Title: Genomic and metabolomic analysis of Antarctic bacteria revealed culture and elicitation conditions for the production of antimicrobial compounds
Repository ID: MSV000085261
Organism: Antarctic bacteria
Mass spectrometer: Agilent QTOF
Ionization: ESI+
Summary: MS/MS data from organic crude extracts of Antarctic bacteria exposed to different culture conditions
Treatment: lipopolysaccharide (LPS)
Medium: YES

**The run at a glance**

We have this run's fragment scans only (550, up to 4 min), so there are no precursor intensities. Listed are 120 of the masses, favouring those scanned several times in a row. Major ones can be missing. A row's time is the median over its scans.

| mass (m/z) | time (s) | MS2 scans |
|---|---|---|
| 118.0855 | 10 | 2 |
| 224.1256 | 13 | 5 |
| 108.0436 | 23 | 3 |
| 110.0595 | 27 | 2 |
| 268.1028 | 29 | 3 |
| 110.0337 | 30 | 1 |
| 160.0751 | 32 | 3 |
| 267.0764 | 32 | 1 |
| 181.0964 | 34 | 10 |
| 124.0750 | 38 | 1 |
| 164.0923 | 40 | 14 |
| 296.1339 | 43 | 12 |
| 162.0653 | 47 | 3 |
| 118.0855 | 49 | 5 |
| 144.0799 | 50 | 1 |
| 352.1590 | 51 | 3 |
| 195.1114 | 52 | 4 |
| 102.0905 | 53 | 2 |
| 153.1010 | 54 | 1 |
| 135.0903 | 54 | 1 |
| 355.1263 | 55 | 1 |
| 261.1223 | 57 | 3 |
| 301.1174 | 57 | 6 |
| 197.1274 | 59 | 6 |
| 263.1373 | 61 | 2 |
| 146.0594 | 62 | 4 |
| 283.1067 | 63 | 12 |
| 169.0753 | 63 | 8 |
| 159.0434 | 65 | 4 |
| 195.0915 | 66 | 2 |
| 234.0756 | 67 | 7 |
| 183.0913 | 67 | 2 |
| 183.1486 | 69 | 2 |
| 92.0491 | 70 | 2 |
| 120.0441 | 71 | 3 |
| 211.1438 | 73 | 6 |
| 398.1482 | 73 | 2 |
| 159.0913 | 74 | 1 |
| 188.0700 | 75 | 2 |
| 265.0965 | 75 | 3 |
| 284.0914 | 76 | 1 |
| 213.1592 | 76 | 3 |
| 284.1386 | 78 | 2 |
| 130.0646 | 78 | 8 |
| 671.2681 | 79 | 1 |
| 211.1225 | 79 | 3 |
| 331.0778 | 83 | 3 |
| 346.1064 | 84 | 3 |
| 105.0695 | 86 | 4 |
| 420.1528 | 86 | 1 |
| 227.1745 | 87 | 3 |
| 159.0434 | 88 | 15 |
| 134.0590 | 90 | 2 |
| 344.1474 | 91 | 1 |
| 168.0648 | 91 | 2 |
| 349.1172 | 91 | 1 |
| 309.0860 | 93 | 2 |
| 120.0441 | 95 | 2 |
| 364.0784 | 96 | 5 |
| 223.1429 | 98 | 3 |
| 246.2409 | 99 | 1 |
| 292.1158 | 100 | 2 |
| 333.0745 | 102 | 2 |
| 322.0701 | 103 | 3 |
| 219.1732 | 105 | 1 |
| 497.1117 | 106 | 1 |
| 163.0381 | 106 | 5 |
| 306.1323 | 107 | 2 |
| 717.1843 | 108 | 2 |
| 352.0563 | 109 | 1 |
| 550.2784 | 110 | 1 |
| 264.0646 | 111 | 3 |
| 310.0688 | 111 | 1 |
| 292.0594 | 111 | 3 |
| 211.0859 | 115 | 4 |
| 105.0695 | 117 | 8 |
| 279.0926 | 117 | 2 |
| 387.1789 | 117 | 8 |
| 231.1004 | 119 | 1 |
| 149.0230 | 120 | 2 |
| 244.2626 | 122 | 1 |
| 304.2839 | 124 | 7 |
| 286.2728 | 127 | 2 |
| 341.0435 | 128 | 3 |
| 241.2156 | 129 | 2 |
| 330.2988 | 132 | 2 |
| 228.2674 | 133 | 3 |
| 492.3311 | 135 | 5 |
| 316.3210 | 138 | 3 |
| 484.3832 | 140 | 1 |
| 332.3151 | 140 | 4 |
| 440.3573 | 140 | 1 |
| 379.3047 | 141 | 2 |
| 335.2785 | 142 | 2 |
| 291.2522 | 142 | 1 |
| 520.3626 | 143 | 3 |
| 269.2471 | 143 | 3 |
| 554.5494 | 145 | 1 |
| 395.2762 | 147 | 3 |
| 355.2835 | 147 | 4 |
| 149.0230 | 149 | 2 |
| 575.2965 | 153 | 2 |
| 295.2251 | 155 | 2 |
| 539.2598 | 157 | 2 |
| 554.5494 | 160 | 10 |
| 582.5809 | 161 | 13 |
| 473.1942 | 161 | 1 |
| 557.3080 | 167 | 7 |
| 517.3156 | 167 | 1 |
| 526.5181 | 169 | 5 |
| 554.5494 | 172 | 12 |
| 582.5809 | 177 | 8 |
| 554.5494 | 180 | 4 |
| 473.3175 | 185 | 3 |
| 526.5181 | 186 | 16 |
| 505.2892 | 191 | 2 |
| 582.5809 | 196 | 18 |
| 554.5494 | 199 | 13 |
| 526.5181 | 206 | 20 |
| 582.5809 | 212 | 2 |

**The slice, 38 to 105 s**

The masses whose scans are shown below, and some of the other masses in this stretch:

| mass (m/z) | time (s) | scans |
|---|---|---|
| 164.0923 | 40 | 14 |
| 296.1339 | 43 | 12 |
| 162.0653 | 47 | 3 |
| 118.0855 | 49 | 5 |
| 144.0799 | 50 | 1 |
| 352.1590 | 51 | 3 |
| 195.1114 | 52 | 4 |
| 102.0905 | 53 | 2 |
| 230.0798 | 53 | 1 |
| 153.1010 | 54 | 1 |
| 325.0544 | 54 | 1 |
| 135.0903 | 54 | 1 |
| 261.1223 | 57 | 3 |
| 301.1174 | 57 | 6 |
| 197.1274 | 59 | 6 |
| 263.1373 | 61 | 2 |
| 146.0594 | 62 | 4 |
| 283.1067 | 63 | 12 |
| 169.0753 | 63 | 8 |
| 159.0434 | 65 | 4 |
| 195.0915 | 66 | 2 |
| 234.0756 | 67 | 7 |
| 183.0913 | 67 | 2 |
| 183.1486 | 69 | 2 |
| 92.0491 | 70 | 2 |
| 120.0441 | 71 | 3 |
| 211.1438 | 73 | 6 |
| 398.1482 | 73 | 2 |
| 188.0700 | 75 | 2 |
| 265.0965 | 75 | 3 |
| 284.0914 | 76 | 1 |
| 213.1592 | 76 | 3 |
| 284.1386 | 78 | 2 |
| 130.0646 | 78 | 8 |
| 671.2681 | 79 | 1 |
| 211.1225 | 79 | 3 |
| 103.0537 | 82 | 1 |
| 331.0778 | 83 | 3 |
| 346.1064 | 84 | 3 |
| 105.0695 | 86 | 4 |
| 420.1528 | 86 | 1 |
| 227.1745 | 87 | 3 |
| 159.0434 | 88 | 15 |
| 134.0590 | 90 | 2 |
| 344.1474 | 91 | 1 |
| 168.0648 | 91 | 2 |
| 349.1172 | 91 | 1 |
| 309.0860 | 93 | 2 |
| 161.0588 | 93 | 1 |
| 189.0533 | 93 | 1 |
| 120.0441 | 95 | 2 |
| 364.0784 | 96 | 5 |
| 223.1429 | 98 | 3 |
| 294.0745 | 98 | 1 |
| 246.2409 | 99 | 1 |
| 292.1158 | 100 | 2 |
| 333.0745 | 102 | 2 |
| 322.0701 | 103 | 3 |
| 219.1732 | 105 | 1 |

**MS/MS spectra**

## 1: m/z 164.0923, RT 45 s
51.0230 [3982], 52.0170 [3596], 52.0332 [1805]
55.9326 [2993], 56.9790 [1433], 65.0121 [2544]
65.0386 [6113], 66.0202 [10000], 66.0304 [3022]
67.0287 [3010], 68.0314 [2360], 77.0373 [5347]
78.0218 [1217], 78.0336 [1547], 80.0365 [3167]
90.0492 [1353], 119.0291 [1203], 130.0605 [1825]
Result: C7H10N5+; most likely C7H9N5 as [M+H]+. No structure assigned. Estimated probability 0.87.

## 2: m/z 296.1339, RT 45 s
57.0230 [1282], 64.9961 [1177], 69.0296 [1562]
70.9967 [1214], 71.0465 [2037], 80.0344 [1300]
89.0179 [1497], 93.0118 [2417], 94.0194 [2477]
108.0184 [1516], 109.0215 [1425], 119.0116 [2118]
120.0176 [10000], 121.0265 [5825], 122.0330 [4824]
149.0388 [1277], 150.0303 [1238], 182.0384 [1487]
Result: Likely N6,N6-Dimethyladenosine, CN(C)c1ncnc2c1ncn2C1OC(CO)C(O)C1O (C12H17N5O4, [M+H]+). This scan alone may not settle the call. Estimated probability 0.74.
Candidates for C12H17N5O4 [M+H]+, with the chance of each: 74% N6,N6-Dimethyladenosine, CN(C)c1ncnc2c1ncn2C1OC(CO)C(O)C1O | 26% none of these

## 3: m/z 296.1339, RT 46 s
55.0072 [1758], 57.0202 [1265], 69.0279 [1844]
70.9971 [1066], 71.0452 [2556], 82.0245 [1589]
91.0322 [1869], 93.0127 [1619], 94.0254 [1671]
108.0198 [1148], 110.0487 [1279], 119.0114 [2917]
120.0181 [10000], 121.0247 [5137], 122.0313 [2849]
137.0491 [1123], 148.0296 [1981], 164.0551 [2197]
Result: Likely N6,N6-Dimethyladenosine, CN(C)c1ncnc2c1ncn2C1OC(CO)C(O)C1O (C12H17N5O4, [M+H]+). This scan alone may not settle the call. Estimated probability 0.76.
Candidates for C12H17N5O4 [M+H]+, with the chance of each: 76% N6,N6-Dimethyladenosine, CN(C)c1ncnc2c1ncn2C1OC(CO)C(O)C1O | 24% none of these

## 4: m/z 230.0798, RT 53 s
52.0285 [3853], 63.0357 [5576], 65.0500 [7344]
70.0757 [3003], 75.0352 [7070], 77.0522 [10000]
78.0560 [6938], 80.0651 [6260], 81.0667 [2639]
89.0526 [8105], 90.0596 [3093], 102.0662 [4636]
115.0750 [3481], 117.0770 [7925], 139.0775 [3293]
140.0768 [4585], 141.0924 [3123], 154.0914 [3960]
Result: Tentative composition C13H12NO3+. This ion alone may not settle the call. Much of the strong signal is not assigned to this ion.

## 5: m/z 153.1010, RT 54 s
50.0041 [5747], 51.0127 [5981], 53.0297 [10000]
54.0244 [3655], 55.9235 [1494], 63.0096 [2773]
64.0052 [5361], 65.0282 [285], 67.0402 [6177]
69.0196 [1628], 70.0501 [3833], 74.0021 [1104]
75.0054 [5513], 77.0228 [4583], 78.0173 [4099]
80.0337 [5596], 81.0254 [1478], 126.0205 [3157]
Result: Tentative composition C8H13N2O+. This ion alone may not settle the call. Much of the strong signal is not assigned to this ion.

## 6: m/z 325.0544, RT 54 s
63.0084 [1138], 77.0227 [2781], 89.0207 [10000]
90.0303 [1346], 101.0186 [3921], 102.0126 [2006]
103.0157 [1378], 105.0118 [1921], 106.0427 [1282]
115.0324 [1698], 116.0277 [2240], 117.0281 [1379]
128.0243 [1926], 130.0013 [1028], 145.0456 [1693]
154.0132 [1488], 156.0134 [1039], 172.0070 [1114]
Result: Small ions: 154.0132 C6H4NO4+, 77.0227 C2H5O3+.

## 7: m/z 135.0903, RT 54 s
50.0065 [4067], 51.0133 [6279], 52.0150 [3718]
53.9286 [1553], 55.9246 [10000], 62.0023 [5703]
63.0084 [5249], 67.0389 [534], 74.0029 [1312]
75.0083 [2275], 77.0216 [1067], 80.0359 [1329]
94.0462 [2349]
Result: Tentative composition C8H11N2+. This scan alone may not settle the call. Much of the strong signal is not assigned to this ion.

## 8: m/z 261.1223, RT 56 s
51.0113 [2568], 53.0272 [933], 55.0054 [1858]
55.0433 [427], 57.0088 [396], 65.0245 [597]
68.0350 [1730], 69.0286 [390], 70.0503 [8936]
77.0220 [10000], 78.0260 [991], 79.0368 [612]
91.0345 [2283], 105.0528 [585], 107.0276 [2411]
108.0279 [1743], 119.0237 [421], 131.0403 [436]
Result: Composition C14H17N2O3+; not identified further. This scan alone may not settle the call.

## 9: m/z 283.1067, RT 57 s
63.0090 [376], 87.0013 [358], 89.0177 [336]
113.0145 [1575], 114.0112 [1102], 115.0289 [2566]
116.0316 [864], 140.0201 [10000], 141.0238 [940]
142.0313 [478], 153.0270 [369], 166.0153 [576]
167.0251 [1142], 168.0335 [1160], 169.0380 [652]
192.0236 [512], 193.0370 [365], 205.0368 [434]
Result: C16H15N2O3+; most likely C16H14N2O3 as [M+H]+. No structure assigned. Estimated probability 0.90. Likely class: Harmala alkaloids. This scan alone may not settle the call.

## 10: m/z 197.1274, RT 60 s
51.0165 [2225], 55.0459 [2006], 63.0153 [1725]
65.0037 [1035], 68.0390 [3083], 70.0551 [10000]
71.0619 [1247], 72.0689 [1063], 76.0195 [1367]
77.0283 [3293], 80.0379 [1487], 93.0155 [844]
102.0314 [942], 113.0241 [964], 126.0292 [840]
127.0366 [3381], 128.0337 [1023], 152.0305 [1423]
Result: Tentative composition C10H17N2O2+. This scan alone may not settle the call. Much of the strong signal is not assigned to this ion.

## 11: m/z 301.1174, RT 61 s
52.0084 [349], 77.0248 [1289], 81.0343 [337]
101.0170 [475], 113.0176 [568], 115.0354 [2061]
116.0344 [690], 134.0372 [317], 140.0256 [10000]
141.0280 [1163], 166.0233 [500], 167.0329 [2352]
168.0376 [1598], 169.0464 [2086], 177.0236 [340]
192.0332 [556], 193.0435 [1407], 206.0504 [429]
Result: C16H17N2O4+; most likely C16H16N2O4 as [M+H]+. No structure assigned. This scan alone may not settle the call. Estimated probability 0.93.
Candidates for C16H16N2O4 [M+H]+, with the chance of each: 42% 3,4,5-trihydroxy-1-(9H-pyrido[3,4-b]indol-1-yl)pentan-1-one, O=C(CC(O)C(O)CO)c1nccc2c1[nH]c1ccccc12 | 58% none of these

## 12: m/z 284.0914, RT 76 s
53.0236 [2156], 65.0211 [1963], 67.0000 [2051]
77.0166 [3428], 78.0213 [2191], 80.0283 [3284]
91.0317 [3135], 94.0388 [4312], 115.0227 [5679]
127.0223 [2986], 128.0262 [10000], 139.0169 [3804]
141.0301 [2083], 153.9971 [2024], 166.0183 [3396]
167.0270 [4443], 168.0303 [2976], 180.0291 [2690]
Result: Tentative composition C16H14NO4+. This ion alone may not settle the call. Much of the strong signal is not assigned to this ion.

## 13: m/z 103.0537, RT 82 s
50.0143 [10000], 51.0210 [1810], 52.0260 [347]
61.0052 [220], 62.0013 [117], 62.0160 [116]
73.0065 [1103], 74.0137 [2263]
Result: Tentative composition C8H7+. Estimated probability 0.85.

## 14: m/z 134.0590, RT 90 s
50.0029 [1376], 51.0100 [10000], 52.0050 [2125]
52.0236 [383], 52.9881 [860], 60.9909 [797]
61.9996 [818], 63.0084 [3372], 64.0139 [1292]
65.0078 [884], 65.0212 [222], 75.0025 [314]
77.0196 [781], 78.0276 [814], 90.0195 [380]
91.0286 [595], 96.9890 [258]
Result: Composition C8H8NO+; not identified further. Estimated probability 0.96.
Candidates, with the chance of each: 20% Acetaminophen, CC(=O)Nc1ccc(O)cc1 as [M+H-H2O]+ | 4% 2-Methylbenzoxazole, Cc1nc2ccccc2o1 as [M+H]+ | 76% none of these

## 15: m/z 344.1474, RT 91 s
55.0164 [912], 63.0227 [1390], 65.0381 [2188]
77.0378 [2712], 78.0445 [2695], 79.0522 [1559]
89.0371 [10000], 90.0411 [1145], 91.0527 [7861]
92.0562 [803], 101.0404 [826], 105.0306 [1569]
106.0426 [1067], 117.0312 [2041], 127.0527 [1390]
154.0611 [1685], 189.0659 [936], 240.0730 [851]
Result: Composition C19H22NO5+; not identified further. Estimated probability 0.99. Likely class: Cinnamic acids and derivatives.

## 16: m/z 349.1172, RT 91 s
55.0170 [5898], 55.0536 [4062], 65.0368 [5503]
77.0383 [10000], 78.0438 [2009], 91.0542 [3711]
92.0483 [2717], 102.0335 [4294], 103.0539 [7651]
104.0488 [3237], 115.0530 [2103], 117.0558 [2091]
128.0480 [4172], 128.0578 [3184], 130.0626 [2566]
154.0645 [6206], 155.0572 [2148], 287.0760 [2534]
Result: Small ions: 91.0542 C7H7+, 55.0536 C4H7+, 55.0170 C3H3O+. Formula candidates: C20H17N2O4+, score 0.53. If right, neutral C20H16N2O4, [M+H]+.

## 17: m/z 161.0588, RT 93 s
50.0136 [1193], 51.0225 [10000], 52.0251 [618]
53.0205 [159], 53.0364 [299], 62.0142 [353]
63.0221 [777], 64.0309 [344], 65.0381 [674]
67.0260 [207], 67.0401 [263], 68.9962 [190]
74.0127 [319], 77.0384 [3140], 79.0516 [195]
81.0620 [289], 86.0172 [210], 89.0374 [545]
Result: Composition C10H9O2+; not identified further. Estimated probability 0.95.

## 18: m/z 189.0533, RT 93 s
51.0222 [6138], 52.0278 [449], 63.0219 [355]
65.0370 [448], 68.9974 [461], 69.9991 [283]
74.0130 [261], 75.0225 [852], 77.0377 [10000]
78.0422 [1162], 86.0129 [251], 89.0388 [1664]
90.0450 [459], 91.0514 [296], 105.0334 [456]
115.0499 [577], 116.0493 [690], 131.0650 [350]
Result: Fragment formulas: 89.0388 C7H5+, 77.0377 C6H5+, 68.9974 C3HO2+, 51.0222 C4H3+. Tentative composition C11H9O3+. Estimated probability 0.82.

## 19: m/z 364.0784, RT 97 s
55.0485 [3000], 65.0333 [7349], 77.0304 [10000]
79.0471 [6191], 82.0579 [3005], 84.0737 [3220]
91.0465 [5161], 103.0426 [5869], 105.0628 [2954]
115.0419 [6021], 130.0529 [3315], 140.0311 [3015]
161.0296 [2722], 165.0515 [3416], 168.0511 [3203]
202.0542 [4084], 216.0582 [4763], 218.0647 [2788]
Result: Tentative composition C18H15NNaO6+. This ion alone may not settle the call. Much of the strong signal is not assigned to this ion.

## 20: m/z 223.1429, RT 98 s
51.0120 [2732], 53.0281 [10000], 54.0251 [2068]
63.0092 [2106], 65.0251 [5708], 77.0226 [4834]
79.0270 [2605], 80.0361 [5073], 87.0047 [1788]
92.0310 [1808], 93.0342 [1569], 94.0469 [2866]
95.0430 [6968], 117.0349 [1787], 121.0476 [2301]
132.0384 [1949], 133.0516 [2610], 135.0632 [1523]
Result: Tentative composition C12H19N2O2+. This scan alone may not settle the call. Much of the strong signal is not assigned to this ion.

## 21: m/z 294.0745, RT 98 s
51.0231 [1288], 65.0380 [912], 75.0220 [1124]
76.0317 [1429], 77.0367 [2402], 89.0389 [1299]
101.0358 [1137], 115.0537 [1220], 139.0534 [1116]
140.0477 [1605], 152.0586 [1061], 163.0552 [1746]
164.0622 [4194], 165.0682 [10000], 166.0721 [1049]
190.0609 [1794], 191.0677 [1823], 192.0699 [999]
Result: Small ions: 89.0389 C7H5+, 51.0231 C4H3+. Formula candidates: C9H16N3O6S+, score 0.14.

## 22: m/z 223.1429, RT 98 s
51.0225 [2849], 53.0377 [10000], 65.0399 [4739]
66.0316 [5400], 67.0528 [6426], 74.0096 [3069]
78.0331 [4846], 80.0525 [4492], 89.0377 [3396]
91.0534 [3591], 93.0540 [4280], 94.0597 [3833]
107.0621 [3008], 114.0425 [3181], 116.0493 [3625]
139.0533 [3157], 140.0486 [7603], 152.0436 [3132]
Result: Tentative composition C12H19N2O2+. This scan alone may not settle the call. Estimated probability 0.82.

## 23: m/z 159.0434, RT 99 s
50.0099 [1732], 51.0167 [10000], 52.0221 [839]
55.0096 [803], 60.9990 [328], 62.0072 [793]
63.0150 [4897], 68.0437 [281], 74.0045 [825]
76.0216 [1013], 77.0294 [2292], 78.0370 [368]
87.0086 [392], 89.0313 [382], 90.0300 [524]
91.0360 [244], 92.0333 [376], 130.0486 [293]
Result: Composition C10H7O2+; not identified further. This scan alone may not settle the call. Much of the strong signal is not assigned to this ion.

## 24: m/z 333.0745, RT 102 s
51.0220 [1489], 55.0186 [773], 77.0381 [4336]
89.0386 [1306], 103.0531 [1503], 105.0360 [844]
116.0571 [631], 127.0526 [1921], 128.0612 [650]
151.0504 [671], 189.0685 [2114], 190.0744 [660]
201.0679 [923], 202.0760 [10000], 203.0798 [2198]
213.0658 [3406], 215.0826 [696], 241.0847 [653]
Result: Tentatively fluorescein, O=C1OC2(c3ccc(O)cc3Oc3cc(O)ccc32)c2ccccc21 (C20H12O5, [M+H]+). Estimated probability 0.61. Likely class: Benzopyrans.
Candidates for C20H12O5 [M+H]+, with the chance of each: 61% fluorescein, O=C1OC2(c3ccc(O)cc3Oc3cc(O)ccc32)c2ccccc21 | 8% 1',2'-dihydroxyspiro[2-benzofuran-3,9'-xanthene]-1-one, O=C1OC2(c3ccccc3Oc3ccc(O)c(O)c32)c2ccccc21 | 3% 6,7-dihydroxyspiro[2-benzofuran-3,9'-xanthene]-1-one, O=C1OC2(c3ccccc3Oc3ccccc32)c2ccc(O)c(O)c21 | 28% none of these

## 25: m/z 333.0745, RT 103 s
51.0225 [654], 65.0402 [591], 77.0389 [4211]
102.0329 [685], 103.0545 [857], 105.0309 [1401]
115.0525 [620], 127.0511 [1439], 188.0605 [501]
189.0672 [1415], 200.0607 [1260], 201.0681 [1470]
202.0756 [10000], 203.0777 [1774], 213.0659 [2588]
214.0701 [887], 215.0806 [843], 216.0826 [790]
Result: Tentatively fluorescein, O=C1OC2(c3ccc(O)cc3Oc3cc(O)ccc32)c2ccccc21 (C20H12O5, [M+H]+). Estimated probability 0.57.
Candidates for C20H12O5 [M+H]+, with the chance of each: 57% fluorescein, O=C1OC2(c3ccc(O)cc3Oc3cc(O)ccc32)c2ccccc21 | 43% none of these

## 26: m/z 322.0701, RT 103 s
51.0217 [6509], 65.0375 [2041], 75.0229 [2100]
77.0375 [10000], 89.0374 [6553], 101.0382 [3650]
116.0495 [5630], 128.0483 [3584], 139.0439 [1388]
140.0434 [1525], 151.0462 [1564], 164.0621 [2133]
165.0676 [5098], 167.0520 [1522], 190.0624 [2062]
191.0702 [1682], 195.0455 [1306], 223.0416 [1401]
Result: Assigned product ions: 89.0374 C7H5+, 77.0375 C6H5+, 51.0217 C4H3+. Tentative composition C18H12NO5+. Estimated probability 0.56.

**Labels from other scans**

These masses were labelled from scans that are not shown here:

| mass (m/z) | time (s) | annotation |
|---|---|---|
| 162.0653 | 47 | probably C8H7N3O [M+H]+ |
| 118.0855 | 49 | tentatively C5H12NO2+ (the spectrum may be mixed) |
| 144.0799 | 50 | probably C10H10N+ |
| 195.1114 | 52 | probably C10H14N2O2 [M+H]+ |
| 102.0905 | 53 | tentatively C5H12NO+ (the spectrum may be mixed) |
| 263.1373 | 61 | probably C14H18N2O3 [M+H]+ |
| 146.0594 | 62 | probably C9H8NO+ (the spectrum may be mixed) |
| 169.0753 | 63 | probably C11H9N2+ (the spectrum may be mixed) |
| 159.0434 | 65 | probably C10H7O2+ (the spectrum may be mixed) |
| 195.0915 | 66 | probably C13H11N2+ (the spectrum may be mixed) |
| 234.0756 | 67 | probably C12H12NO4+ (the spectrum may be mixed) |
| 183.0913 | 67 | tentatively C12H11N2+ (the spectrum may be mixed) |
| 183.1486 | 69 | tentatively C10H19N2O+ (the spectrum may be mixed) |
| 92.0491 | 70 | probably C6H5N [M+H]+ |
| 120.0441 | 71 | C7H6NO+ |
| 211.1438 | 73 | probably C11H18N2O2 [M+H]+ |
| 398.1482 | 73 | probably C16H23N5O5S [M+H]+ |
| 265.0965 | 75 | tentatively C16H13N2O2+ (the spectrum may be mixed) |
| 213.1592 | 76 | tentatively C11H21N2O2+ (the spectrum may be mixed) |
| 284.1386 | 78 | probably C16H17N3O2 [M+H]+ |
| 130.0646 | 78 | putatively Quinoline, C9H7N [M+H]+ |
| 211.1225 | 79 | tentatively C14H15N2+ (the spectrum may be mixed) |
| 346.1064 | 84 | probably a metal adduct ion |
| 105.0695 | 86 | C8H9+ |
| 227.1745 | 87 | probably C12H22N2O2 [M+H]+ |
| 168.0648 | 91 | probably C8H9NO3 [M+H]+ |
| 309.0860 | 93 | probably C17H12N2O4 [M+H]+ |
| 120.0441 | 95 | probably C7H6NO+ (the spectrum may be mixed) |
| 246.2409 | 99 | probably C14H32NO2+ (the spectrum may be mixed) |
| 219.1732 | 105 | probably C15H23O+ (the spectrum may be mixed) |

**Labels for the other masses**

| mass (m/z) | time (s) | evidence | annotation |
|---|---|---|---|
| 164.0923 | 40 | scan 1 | probably C7H9N5 [M+H]+ |
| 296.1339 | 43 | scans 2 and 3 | likely N6,N6-Dimethyladenosine, C12H17N5O4 [M+H]+ |
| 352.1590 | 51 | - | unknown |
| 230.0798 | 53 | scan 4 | tentatively C13H12NO3+ (the spectrum may be mixed) |
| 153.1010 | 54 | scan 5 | tentatively C8H13N2O+ (the spectrum may be mixed) |
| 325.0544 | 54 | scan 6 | unknown |
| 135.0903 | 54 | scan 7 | tentatively C8H11N2+ (the spectrum may be mixed) |
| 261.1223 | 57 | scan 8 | probably C14H17N2O3+ |
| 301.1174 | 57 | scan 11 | probably C16H16N2O4 [M+H]+ |
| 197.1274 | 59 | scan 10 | tentatively C10H17N2O2+ (the spectrum may be mixed) |
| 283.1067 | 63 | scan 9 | probably C16H14N2O3 [M+H]+ |
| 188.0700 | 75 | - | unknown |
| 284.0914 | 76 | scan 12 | tentatively C16H14NO4+ (the spectrum may be mixed) |
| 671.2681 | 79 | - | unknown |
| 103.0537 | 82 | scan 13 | tentatively C8H7+ |
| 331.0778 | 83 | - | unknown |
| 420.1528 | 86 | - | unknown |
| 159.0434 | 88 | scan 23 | probably C10H7O2+ (the spectrum may be mixed) |
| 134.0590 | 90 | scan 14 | C8H8NO+ |
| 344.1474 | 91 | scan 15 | C19H22NO5+ |
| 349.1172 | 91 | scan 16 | unknown |
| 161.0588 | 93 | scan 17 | C10H9O2+ |
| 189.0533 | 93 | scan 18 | tentatively C11H9O3+ |
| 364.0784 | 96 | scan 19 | tentatively C18H15NNaO6+ (the spectrum may be mixed) |
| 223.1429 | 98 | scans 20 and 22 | tentatively C12H19N2O2+ (the spectrum may be mixed) |
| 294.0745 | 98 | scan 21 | unknown |
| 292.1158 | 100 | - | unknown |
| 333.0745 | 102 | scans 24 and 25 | tentatively fluorescein, C20H12O5 [M+H]+ |
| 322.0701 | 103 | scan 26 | tentatively C18H12NO5+ |